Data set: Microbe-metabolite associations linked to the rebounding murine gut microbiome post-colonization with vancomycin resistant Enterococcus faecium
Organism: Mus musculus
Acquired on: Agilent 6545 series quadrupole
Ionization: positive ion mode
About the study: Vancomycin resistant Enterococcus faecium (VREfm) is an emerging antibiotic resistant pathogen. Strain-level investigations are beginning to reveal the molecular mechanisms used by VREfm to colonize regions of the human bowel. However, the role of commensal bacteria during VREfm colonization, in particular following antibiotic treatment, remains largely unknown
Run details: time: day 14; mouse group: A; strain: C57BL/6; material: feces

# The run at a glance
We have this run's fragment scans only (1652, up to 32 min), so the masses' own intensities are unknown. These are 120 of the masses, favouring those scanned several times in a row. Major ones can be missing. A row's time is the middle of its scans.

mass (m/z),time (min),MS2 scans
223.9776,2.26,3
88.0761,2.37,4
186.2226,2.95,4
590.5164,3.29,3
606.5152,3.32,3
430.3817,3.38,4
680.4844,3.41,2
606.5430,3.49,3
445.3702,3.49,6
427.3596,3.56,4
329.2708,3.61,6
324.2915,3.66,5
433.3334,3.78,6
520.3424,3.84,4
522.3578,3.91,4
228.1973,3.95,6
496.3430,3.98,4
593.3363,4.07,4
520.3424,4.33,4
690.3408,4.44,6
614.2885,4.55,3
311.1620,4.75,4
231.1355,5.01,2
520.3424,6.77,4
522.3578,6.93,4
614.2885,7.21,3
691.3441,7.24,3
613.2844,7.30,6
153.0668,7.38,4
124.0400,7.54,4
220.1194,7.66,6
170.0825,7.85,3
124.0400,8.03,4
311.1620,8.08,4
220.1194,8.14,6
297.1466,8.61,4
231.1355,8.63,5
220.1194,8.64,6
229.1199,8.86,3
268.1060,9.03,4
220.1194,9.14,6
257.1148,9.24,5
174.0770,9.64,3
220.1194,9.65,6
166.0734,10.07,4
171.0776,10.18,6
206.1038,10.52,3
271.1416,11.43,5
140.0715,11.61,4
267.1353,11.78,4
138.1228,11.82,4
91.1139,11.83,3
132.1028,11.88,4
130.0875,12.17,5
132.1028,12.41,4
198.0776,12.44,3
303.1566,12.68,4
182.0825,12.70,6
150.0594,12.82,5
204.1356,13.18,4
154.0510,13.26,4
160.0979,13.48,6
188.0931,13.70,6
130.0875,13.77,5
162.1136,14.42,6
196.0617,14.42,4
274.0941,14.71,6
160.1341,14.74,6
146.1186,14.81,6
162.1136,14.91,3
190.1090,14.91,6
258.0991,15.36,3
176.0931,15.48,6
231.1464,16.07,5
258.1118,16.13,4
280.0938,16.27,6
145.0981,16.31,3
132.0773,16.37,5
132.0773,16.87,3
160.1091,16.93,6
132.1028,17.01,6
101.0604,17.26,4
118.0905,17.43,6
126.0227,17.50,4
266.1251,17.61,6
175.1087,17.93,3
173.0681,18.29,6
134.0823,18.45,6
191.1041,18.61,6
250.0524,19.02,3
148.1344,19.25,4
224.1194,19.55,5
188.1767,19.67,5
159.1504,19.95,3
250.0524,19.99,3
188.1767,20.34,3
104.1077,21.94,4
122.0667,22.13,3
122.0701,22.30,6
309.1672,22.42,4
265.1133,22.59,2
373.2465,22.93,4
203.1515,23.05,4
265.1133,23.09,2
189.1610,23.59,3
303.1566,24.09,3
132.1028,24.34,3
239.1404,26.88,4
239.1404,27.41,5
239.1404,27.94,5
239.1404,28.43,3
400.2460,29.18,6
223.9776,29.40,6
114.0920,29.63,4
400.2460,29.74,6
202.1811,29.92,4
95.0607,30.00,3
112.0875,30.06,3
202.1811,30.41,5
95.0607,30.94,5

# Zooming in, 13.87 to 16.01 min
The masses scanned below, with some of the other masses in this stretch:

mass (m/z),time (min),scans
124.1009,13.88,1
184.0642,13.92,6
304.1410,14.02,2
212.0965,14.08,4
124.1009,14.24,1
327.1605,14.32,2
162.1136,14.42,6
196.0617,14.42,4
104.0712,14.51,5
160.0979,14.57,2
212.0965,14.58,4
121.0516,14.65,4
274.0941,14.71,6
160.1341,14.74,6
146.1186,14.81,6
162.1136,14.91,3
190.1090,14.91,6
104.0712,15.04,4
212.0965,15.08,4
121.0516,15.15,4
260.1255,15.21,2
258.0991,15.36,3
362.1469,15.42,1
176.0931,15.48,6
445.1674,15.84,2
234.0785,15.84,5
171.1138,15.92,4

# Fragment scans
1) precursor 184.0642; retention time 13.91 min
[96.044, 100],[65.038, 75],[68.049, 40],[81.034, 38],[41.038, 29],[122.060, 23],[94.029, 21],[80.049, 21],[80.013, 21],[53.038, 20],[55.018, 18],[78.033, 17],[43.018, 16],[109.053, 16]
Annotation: By mass alone: 80.049 C5H6N+, 78.033 C5H4N+, 68.049 C4H6N+, 65.038 C5H5+, 53.038 C4H5+, 41.038 C3H5+. Candidate ion formulas, none certain: C5H14NO4S+ 0.20. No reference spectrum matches.

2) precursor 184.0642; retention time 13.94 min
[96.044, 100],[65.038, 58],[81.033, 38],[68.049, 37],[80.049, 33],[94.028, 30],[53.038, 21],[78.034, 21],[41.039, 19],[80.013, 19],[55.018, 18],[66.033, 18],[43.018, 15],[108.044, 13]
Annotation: By mass alone: 80.049 C5H6N+, 78.034 C5H4N+, 68.049 C4H6N+, 65.038 C5H5+, 53.038 C4H5+, 41.039 C3H5+. Candidate ion formulas, none certain: C5H14NO4S+ 0.21. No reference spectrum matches.

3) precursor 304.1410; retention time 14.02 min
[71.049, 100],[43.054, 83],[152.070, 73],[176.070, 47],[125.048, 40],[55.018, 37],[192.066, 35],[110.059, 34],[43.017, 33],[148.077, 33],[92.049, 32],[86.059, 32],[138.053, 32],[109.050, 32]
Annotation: Ion C13H22NO7+, likely [M+H]+ of C13H21NO7; structure open. A better scan would help confirm this.
Possible structures for C13H21NO7 [M+H]+ (probability):
  0.31 Mycosporine glutamicol, COC1=C(NC(CO)CCC(=O)O)CC(O)(CO)CC1=O
  0.69 something else
Peak assignments:
  m/z 192.066 C10H10NO3+
  m/z 176.070 C10H10NO2+
  m/z 152.070 C8H10NO2+ (C5H12O5 lost)
  m/z 125.048 C6H7NO2+•
  m/z 110.059 C6H8NO+ (C7H14O6 lost)
  m/z 109.050 C3H9O4+ (C10H13NO3 lost)
  m/z 92.049 C6H6N+
  m/z 86.059 C4H8NO+
  m/z 71.049 C4H7O+
  m/z 55.018 C3H3O+
  m/z 43.054 C3H7+
  m/z 43.017 C2H3O+

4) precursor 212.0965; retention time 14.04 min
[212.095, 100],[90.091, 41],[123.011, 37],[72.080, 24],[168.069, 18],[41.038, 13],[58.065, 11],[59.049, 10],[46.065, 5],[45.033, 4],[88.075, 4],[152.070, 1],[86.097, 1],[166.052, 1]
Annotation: Composition C7H18NO4S+; not identified further.
Peak assignments:
  m/z 212.095 precursor
  m/z 168.069 C5H14NO3S+ (C2H4O lost)
  m/z 123.011 C3H7O3S+ (C4H11NO lost)
  m/z 90.091 C4H12NO+ (C3H6O3S lost)
  m/z 88.075 C4H10NO+ (C3H8O3S lost)
  m/z 72.080 C4H10N+ (C3H8O4S lost)
  m/z 59.049 C3H7O+ (C4H11NO3S lost)
  m/z 58.065 C3H8N+ (C4H10O4S lost)
  m/z 46.065 C2H8N+ (C5H10O4S lost)
  m/z 45.033 C2H5O+ (C5H13NO3S lost)
  m/z 41.038 C3H5+

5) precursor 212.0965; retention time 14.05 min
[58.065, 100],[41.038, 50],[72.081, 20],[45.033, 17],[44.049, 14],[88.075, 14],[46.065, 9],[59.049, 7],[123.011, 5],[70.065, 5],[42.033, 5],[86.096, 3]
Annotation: [M]+ of C7H18NO4S, probably C[N+](C)(CCO)CCCS(=O)(=O)[O-].
Possible structures for C7H17NO4S [M]+ (probability):
  0.81 C[N+](C)(CCO)CCCS(=O)(=O)[O-]
  0.19 something else
Peak assignments:
  m/z 123.011 C3H7O3S+ (C4H11NO lost)
  m/z 88.075 C4H10NO+ (C3H8O3S lost)
  m/z 72.081 C4H10N+ (C3H8O4S lost)
  m/z 70.065 C4H8N+
  m/z 59.049 C3H7O+ (C4H11NO3S lost)
  m/z 58.065 C3H8N+ dimethyliminium
  m/z 46.065 C2H8N+ (C5H10O4S lost)
  m/z 45.033 C2H5O+ (C5H13NO3S lost)
  m/z 44.049 C2H6N+ (C5H12O4S lost)
  m/z 42.033 C2H4N+
  m/z 41.038 C3H5+

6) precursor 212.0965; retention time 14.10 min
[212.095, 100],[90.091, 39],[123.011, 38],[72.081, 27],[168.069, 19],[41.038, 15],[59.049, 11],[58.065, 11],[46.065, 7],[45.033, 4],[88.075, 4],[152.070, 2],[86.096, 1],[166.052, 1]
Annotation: Composition C7H18NO4S+; not identified further.
Peak assignments:
  m/z 212.095 precursor
  m/z 168.069 C5H14NO3S+ (C2H4O lost)
  m/z 123.011 C3H7O3S+ (C4H11NO lost)
  m/z 90.091 C4H12NO+ (C3H6O3S lost)
  m/z 88.075 C4H10NO+ (C3H8O3S lost)
  m/z 72.081 C4H10N+ (C3H8O4S lost)
  m/z 59.049 C3H7O+ (C4H11NO3S lost)
  m/z 58.065 C3H8N+ (C4H10O4S lost)
  m/z 46.065 C2H8N+ (C5H10O4S lost)
  m/z 45.033 C2H5O+ (C5H13NO3S lost)
  m/z 41.038 C3H5+

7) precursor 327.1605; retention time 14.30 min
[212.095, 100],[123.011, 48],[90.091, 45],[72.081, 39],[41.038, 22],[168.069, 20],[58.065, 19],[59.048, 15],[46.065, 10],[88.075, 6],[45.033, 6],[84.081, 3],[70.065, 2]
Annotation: Candidate ion formulas, none certain: C12H27N2O6S+ 0.71. If right, neutral C12H26N2O6S, [M+H]+. If C12H27N2O6S+: assigned ions: 212.095 C7H18NO4S+, 168.069 C5H14NO3S+, 123.011 C3H7O3S+, 90.091 C4H12NO+, 88.075 C4H10NO+, 72.081 C4H10N+, 59.048 C3H7O+, 58.065 C3H8N+, 46.065 C2H8N+, 45.033 C2H5O+, 41.038 C3H5+. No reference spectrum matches.

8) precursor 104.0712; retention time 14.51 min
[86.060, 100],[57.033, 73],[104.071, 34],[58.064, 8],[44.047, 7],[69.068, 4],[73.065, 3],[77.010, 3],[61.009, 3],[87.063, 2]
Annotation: Tentatively 3-aminoisobutanoic acid, CC(CN)C(=O)O or a related isomer (C4H9NO2, [M+H]+).
Possible structures for C4H9NO2 [M+H]+ (probability):
  0.39 3-aminoisobutanoic acid, CC(CN)C(=O)O
  0.61 something else
Peak assignments:
  m/z 104.071 precursor
  m/z 86.060 C4H8NO+ (H2O lost)
  m/z 58.064 C3H8N+ (CH2O2 lost)
  m/z 57.033 C3H5O+ (CH5NO lost)

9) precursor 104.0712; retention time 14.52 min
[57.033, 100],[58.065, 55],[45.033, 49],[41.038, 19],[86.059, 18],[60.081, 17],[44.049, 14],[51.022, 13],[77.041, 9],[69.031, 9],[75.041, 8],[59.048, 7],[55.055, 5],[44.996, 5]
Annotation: [M+H]+ of C4H9NO2; probably 3-aminoisobutanoic acid, CC(CN)C(=O)O or a near isomer. Class: Carboxylic acids and derivatives.
Possible structures for C4H9NO2 [M+H]+ (probability):
  0.46 3-aminoisobutanoic acid, CC(CN)C(=O)O
  0.54 something else
Peak assignments:
  m/z 86.059 C4H8NO+ (H2O lost)
  m/z 60.081 C3H10N+ (CO2 lost)
  m/z 59.048 C3H7O+ (CH3NO lost)
  m/z 58.065 C3H8N+ (CH2O2 lost)
  m/z 57.033 C3H5O+ (CH5NO lost)
  m/z 51.022 C4H3+ (2 H2O + NH3 lost)
  m/z 45.033 C2H5O+ (C2H5NO lost)
  m/z 44.049 C2H6N+ (C2H4O2 lost)
  m/z 41.038 C3H5+ (CH5NO2 lost)

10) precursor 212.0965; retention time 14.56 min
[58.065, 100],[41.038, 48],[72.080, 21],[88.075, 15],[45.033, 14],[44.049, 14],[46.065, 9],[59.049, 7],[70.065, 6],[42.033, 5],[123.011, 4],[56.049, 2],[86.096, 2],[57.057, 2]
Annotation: [M]+ of C7H18NO4S, probably C[N+](C)(CCO)CCCS(=O)(=O)[O-].
Possible structures for C7H17NO4S [M]+ (probability):
  0.81 C[N+](C)(CCO)CCCS(=O)(=O)[O-]
  0.19 something else
Peak assignments:
  m/z 123.011 C3H7O3S+ (C4H11NO lost)
  m/z 88.075 C4H10NO+ (C3H8O3S lost)
  m/z 72.080 C4H10N+ (C3H8O4S lost)
  m/z 70.065 C4H8N+
  m/z 59.049 C3H7O+ (C4H11NO3S lost)
  m/z 58.065 C3H8N+ dimethyliminium
  m/z 46.065 C2H8N+ (C5H10O4S lost)
  m/z 45.033 C2H5O+ (C5H13NO3S lost)
  m/z 44.049 C2H6N+ (C5H12O4S lost)
  m/z 42.033 C2H4N+
  m/z 41.038 C3H5+

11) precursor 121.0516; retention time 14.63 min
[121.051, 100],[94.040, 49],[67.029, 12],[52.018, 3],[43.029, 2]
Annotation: [M+H]+ of C5H4N4, probably Purine, c1ncc2nc[nH]c2n1.
Possible structures for C5H4N4 [M+H]+ (probability):
  0.86 Purine, c1ncc2nc[nH]c2n1
  0.14 something else
Peak assignments:
  m/z 121.051 precursor
  m/z 94.040 C4H4N3+ (HCN lost)
  m/z 67.029 C3H3N2+ (C2H2N2 lost)
  m/z 52.018 C3H2N+ (C2H3N3 lost)

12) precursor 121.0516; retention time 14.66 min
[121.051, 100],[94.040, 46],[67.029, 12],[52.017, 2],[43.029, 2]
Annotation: [M+H]+ of C5H4N4, probably Purine, c1ncc2nc[nH]c2n1.
Possible structures for C5H4N4 [M+H]+ (probability):
  0.86 Purine, c1ncc2nc[nH]c2n1
  0.14 something else
Peak assignments:
  m/z 121.051 precursor
  m/z 94.040 C4H4N3+ (HCN lost)
  m/z 67.029 C3H3N2+ (C2H2N2 lost)
  m/z 52.017 C3H2N+ (C2H3N3 lost)

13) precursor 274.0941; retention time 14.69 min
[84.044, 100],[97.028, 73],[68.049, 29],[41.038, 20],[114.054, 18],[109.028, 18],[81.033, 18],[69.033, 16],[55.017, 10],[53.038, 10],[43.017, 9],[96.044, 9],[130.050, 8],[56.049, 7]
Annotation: Composition C11H16NO7+; not identified further. A better scan would help confirm this.
Possible structures for C11H17NO8 [M+H-H2O]+ (probability):
  0.11 N-Fructosyl pyroglutamate, O=C(O)C1CCC(=O)N1CC1(O)OC(CO)C(O)C1O
  0.06 O=C(O)C1CCC(=O)N1CC1(O)OCC(O)C(O)C1O
  0.04 O=C(CN1C(=O)CCC1C(=O)O)C(O)C(O)C(O)CO
  0.79 something else
Peak assignments:
  m/z 130.050 C5H8NO3+ (C6H8O4 lost)
  m/z 114.054 C5H8NO2+ (C6H8O5 lost)
  m/z 109.028 C6H5O2+ (C5H11NO5 lost)
  m/z 97.028 C5H5O2+ (C6H11NO5 lost)
  m/z 96.044 C5H6NO+ (C6H10O6 lost)
  m/z 84.044 C4H6NO+ (C7H10O6 lost)
  m/z 81.033 C5H5O+ (C6H11NO6 lost)
  m/z 69.033 C4H5O+
  m/z 68.049 C4H6N+
  m/z 56.049 C3H6N+
  m/z 55.017 C3H3O+
  m/z 53.038 C4H5+
  m/z 43.017 C2H3O+
  m/z 41.038 C3H5+

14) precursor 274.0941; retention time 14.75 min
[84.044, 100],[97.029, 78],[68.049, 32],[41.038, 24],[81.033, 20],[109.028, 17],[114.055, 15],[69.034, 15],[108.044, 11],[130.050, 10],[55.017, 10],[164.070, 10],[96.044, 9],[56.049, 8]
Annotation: Composition C11H16NO7+; not identified further. A better scan would help confirm this.
Possible structures for C11H17NO8 [M+H-H2O]+ (probability):
  0.11 N-Fructosyl pyroglutamate, O=C(O)C1CCC(=O)N1CC1(O)OC(CO)C(O)C1O
  0.06 O=C(O)C1CCC(=O)N1CC1(O)OCC(O)C(O)C1O
  0.04 O=C(CN1C(=O)CCC1C(=O)O)C(O)C(O)C(O)CO
  0.79 something else
Peak assignments:
  m/z 164.070 C9H10NO2+ (C2H6O5 lost)
  m/z 130.050 C5H8NO3+ (C6H8O4 lost)
  m/z 114.055 C5H8NO2+ (C6H8O5 lost)
  m/z 109.028 C6H5O2+ (C5H11NO5 lost)
  m/z 108.044 C6H6NO+ (C5H10O6 lost)
  m/z 97.029 C5H5O2+ (C6H11NO5 lost)
  m/z 96.044 C5H6NO+ (C6H10O6 lost)
  m/z 84.044 C4H6NO+ (C7H10O6 lost)
  m/z 81.033 C5H5O+ (C6H11NO6 lost)
  m/z 69.034 C4H5O+
  m/z 68.049 C4H6N+
  m/z 56.049 C3H6N+
  m/z 55.017 C3H3O+
  m/z 41.038 C3H5+

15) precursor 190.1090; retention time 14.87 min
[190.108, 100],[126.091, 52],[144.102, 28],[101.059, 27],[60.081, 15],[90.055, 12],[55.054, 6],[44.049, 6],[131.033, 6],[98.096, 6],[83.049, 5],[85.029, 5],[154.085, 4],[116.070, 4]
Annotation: Ion formula probably C8H16NO4+. A better scan would help confirm this.
Peak assignments:
  m/z 190.108 precursor
  m/z 144.102 C7H14NO2+ (CH2O2 lost)
  m/z 131.033 C5H7O4+ (C3H9N lost)
  m/z 126.091 C7H12NO+ (CH2O2 + H2O lost)
  m/z 116.070 C5H10NO2+ (C3H6O2 lost)
  m/z 101.059 C5H9O2+ (C3H7NO2 lost)
  m/z 98.096 C6H12N+ (C2H4O4 lost)
  m/z 90.055 C3H8NO2+ (C5H8O2 lost)
  m/z 85.029 C4H5O2+ (C4H11NO2 lost)
  m/z 83.049 C5H7O+ (C3H9NO3 lost)
  m/z 60.081 C3H10N+ (C5H6O4 lost)
  m/z 55.054 C4H7+ (C4H9NO4 lost)
  m/z 44.049 C2H6N+ (C6H10O4 lost)

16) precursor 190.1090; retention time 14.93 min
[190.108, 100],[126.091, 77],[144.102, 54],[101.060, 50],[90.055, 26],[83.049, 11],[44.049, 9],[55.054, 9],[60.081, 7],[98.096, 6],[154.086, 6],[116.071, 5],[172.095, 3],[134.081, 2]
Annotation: Ion formula probably C8H16NO4+. A better scan would help confirm this.
Peak assignments:
  m/z 190.108 precursor
  m/z 154.086 C8H12NO2+ (2 H2O lost)
  m/z 144.102 C7H14NO2+ (CH2O2 lost)
  m/z 126.091 C7H12NO+ (CH2O2 + H2O lost)
  m/z 116.071 C5H10NO2+ (C3H6O2 lost)
  m/z 101.060 C5H9O2+ (C3H7NO2 lost)
  m/z 98.096 C6H12N+ (C2H4O4 lost)
  m/z 90.055 C3H8NO2+ (C5H8O2 lost)
  m/z 83.049 C5H7O+ (C3H9NO3 lost)
  m/z 60.081 C3H10N+ (C5H6O4 lost)
  m/z 55.054 C4H7+ (C4H9NO4 lost)
  m/z 44.049 C2H6N+ (C6H10O4 lost)

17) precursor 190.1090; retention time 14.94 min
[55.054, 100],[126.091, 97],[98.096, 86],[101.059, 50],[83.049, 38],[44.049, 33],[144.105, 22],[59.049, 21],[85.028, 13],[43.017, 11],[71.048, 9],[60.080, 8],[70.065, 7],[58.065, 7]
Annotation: Ion formula probably C8H16NO4+.
Peak assignments:
  m/z 126.091 C7H12NO+ (CH2O2 + H2O lost)
  m/z 101.059 C5H9O2+ (C3H7NO2 lost)
  m/z 98.096 C6H12N+ (C2H4O4 lost)
  m/z 85.028 C4H5O2+ (C4H11NO2 lost)
  m/z 83.049 C5H7O+ (C3H9NO3 lost)
  m/z 71.048 C4H7O+ (C4H9NO3 lost)
  m/z 70.065 C4H8N+ (C4H8O4 lost)
  m/z 60.080 C3H10N+ (C5H6O4 lost)
  m/z 59.049 C3H7O+ (C5H9NO3 lost)
  m/z 58.065 C3H8N+ (C5H8O4 lost)
  m/z 55.054 C4H7+ (C4H9NO4 lost)
  m/z 44.049 C2H6N+ (C6H10O4 lost)
  m/z 43.017 C2H3O+ (C6H13NO3 lost)

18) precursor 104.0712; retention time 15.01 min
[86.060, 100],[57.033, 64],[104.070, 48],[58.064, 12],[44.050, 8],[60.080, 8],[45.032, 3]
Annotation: Tentatively 3-aminoisobutanoic acid, CC(CN)C(=O)O or a related isomer (C4H9NO2, [M+H]+).
Possible structures for C4H9NO2 [M+H]+ (probability):
  0.40 3-aminoisobutanoic acid, CC(CN)C(=O)O
  0.60 something else
Peak assignments:
  m/z 104.070 precursor
  m/z 86.060 C4H8NO+ (H2O lost)
  m/z 60.080 C3H10N+ (CO2 lost)
  m/z 57.033 C3H5O+ (CH5NO lost)
  m/z 44.050 C2H6N+ (C2H4O2 lost)

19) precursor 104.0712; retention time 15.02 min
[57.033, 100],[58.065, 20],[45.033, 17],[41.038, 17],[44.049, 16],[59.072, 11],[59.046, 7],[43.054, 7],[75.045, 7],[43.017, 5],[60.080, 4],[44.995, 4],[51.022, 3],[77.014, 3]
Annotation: [M+H]+ of C4H9NO2; probably 3-aminoisobutanoic acid, CC(CN)C(=O)O or a near isomer.
Possible structures for C4H9NO2 [M+H]+ (probability):
  0.45 3-aminoisobutanoic acid, CC(CN)C(=O)O
  0.55 something else
Peak assignments:
  m/z 60.080 C3H10N+ (CO2 lost)
  m/z 58.065 C3H8N+ (CH2O2 lost)
  m/z 57.033 C3H5O+ (CH5NO lost)
  m/z 45.033 C2H5O+ (C2H5NO lost)
  m/z 44.049 C2H6N+ (C2H4O2 lost)
  m/z 43.054 C3H7+ (CH3NO2 lost)
  m/z 41.038 C3H5+ (CH5NO2 lost)

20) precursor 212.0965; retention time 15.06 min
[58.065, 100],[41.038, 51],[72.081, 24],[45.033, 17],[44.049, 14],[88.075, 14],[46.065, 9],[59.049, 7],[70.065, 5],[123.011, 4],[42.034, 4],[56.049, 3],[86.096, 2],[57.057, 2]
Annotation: [M]+ of C7H18NO4S, probably C[N+](C)(CCO)CCCS(=O)(=O)[O-]. Class: Organic sulfonic acids and derivatives.
Possible structures for C7H17NO4S [M]+ (probability):
  0.81 C[N+](C)(CCO)CCCS(=O)(=O)[O-]
  0.19 something else
Peak assignments:
  m/z 123.011 C3H7O3S+ (C4H11NO lost)
  m/z 88.075 C4H10NO+ (C3H8O3S lost)
  m/z 72.081 C4H10N+ (C3H8O4S lost)
  m/z 70.065 C4H8N+
  m/z 59.049 C3H7O+ (C4H11NO3S lost)
  m/z 58.065 C3H8N+ dimethyliminium
  m/z 46.065 C2H8N+ (C5H10O4S lost)
  m/z 45.033 C2H5O+ (C5H13NO3S lost)
  m/z 44.049 C2H6N+ (C5H12O4S lost)
  m/z 41.038 C3H5+

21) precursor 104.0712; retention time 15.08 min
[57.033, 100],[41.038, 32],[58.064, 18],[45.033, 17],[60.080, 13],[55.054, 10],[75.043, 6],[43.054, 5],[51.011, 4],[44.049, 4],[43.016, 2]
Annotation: [M+H]+ of C4H9NO2; probably 3-aminoisobutanoic acid, CC(CN)C(=O)O or a near isomer. Class: Carboxylic acids and derivatives.
Possible structures for C4H9NO2 [M+H]+ (probability):
  0.46 3-aminoisobutanoic acid, CC(CN)C(=O)O
  0.54 something else
Peak assignments:
  m/z 75.043 C3H7O2+ (CH3N lost)
  m/z 60.080 C3H10N+ (CO2 lost)
  m/z 57.033 C3H5O+ (CH5NO lost)
  m/z 45.033 C2H5O+ (C2H5NO lost)
  m/z 43.054 C3H7+ (CH3NO2 lost)
  m/z 41.038 C3H5+ (CH5NO2 lost)

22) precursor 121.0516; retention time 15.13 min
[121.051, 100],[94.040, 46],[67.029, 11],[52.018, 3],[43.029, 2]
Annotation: [M+H]+ of C5H4N4, probably Purine, c1ncc2nc[nH]c2n1.
Possible structures for C5H4N4 [M+H]+ (probability):
  0.86 Purine, c1ncc2nc[nH]c2n1
  0.14 something else
Peak assignments:
  m/z 121.051 precursor
  m/z 94.040 C4H4N3+ (HCN lost)
  m/z 67.029 C3H3N2+ (C2H2N2 lost)
  m/z 52.018 C3H2N+ (C2H3N3 lost)

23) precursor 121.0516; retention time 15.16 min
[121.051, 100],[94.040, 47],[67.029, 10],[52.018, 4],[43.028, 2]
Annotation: [M+H]+ of C5H4N4, probably Purine, c1ncc2nc[nH]c2n1.
Possible structures for C5H4N4 [M+H]+ (probability):
  0.86 Purine, c1ncc2nc[nH]c2n1
  0.14 something else
Peak assignments:
  m/z 121.051 precursor
  m/z 94.040 C4H4N3+ (HCN lost)
  m/z 67.029 C3H3N2+ (C2H2N2 lost)
  m/z 52.018 C3H2N+ (C2H3N3 lost)

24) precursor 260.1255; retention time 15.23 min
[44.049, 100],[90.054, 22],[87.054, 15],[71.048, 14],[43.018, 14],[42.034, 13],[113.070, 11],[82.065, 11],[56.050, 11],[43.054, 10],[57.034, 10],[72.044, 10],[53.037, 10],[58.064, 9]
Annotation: Composition C10H18N3O5+; not identified further. A better scan would help confirm this.
Peak assignments:
  m/z 113.070 C5H9N2O+ (C5H9NO4 lost)
  m/z 90.054 C3H8NO2+ (C7H10N2O3 lost)
  m/z 87.054 C3H7N2O+ (C7H11NO4 lost)
  m/z 82.065 C5H8N+ (C5H10N2O5 lost)
  m/z 72.044 C3H6NO+ (C7H12N2O4 lost)
  m/z 71.048 C4H7O+ (C6H11N3O4 lost)
  m/z 58.064 C3H8N+
  m/z 57.034 C3H5O+
  m/z 56.050 C3H6N+
  m/z 44.049 C2H6N+
  m/z 43.054 C3H7+
  m/z 43.018 C2H3O+
  m/z 42.034 C2H4N+

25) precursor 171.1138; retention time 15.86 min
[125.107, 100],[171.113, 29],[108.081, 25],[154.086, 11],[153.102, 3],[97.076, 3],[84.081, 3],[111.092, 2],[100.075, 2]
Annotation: Ion C8H15N2O2+, likely [M+H]+ of C8H14N2O2; structure open.
Peak assignments:
  m/z 171.113 precursor
  m/z 154.086 C8H12NO2+ (NH3 lost)
  m/z 125.107 C7H13N2+ (CH2O2 lost)
  m/z 108.081 C7H10N+ (CH5NO2 lost)

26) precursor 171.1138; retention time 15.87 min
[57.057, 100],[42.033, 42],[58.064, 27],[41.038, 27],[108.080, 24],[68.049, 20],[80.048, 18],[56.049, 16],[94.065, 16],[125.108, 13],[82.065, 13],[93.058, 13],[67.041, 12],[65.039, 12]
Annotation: Ion C8H15N2O2+, likely [M+H]+ of C8H14N2O2; structure open.
Peak assignments:
  m/z 125.108 C7H13N2+ (CH2O2 lost)
  m/z 108.080 C7H10N+ (CH5NO2 lost)
  m/z 94.065 C6H8N+ (C2H7NO2 lost)
  m/z 93.058 C6H7N+•
  m/z 82.065 C5H8N+ (C3H7NO2 lost)
  m/z 80.048 C5H6N+ (C3H9NO2 lost)
  m/z 68.049 C4H6N+ (C4H9NO2 lost)
  m/z 65.039 C5H5+ (C3H10N2O2 lost)
  m/z 58.064 C3H8N+ (C5H7NO2 lost)
  m/z 56.049 C3H6N+ (C5H9NO2 lost)
  m/z 42.033 C2H4N+ (C6H11NO2 lost)
  m/z 41.038 C3H5+ (C5H10N2O2 lost)

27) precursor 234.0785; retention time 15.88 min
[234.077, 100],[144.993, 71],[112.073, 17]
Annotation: Ion C7H17NNaO4S+, likely [M+Na]+ of C7H17NO4S; structure open.
Possible structures for C7H17NO4S [M+Na]+ (probability):
  0.50 C[N+](C)(CCO)CCCS(=O)(=O)[O-]
  0.50 something else
Peak assignments:
  m/z 234.077 precursor
  m/z 144.993 C3H6NaO3S+ (C4H11NO lost)
  m/z 112.073 C4H11NNaO+ (C3H6O3S lost)

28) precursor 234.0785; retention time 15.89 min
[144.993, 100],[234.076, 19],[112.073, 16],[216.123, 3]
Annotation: Ion C7H17NNaO4S+, likely [M+Na]+ of C7H17NO4S; structure open. Class: Organic sulfonic acids and derivatives.
Possible structures for C7H17NO4S [M+Na]+ (probability):
  0.54 C[N+](C)(CCO)CCCS(=O)(=O)[O-]
  0.46 something else
Peak assignments:
  m/z 234.076 precursor
  m/z 144.993 C3H6NaO3S+ (C4H11NO lost)
  m/z 112.073 C4H11NNaO+ (C3H6O3S lost)

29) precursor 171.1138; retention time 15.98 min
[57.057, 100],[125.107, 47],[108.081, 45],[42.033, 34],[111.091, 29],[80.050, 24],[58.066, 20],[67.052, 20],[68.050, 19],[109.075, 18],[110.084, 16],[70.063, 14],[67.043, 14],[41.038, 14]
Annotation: Ion C8H15N2O2+, likely [M+H]+ of C8H14N2O2; structure open.
Peak assignments:
  m/z 125.107 C7H13N2+ (CH2O2 lost)
  m/z 111.091 C6H11N2+ (C2H4O2 lost)
  m/z 108.081 C7H10N+ (CH5NO2 lost)
  m/z 80.050 C5H6N+ (C3H9NO2 lost)
  m/z 68.050 C4H6N+ (C4H9NO2 lost)
  m/z 58.066 C3H8N+ (C5H7NO2 lost)
  m/z 42.033 C2H4N+ (C6H11NO2 lost)
  m/z 41.038 C3H5+ (C5H10N2O2 lost)

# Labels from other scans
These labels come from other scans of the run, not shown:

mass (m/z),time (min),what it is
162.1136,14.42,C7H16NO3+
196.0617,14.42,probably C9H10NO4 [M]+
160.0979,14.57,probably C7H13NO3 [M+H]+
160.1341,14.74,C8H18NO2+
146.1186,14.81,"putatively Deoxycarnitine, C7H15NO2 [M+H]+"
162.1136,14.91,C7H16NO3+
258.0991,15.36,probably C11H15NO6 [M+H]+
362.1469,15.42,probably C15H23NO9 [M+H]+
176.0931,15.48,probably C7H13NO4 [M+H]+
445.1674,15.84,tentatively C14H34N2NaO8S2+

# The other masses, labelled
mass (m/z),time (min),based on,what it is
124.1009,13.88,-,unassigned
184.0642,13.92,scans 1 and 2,unassigned
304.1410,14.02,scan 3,probably C13H21NO7 [M+H]+
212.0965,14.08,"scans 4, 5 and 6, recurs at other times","likely C[N+](C)(CCO)CCCS(=O)(=O)[O-], C7H18NO4S [M]+, usually a lab contaminant (perhaps background, or a peak's tail)"
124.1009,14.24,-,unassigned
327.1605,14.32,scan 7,unassigned
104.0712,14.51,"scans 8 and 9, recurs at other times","likely 3-aminoisobutanoic acid or an isomer, C4H9NO2 [M+H]+ (perhaps background, or a peak's tail)"
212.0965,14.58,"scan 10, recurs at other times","likely C[N+](C)(CCO)CCCS(=O)(=O)[O-], C7H18NO4S [M]+, usually a lab contaminant (perhaps background, or a peak's tail)"
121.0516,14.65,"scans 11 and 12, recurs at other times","likely Purine, C5H4N4 [M+H]+ (perhaps background, or a peak's tail)"
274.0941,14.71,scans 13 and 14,probably C11H16NO7+
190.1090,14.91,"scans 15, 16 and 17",tentatively C8H16NO4+
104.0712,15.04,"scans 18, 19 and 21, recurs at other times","likely 3-aminoisobutanoic acid or an isomer, C4H9NO2 [M+H]+ (perhaps background, or a peak's tail)"
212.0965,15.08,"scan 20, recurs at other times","likely C[N+](C)(CCO)CCCS(=O)(=O)[O-], C7H18NO4S [M]+, usually a lab contaminant (perhaps background, or a peak's tail)"
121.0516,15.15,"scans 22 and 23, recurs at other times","likely Purine, C5H4N4 [M+H]+ (perhaps background, or a peak's tail)"
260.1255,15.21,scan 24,probably C10H18N3O5+
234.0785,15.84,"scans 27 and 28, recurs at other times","probably C7H17NO4S [M+Na]+ (perhaps background, or a peak's tail)"
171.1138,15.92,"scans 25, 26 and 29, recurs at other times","probably C8H14N2O2 [M+H]+ (perhaps background, or a peak's tail)"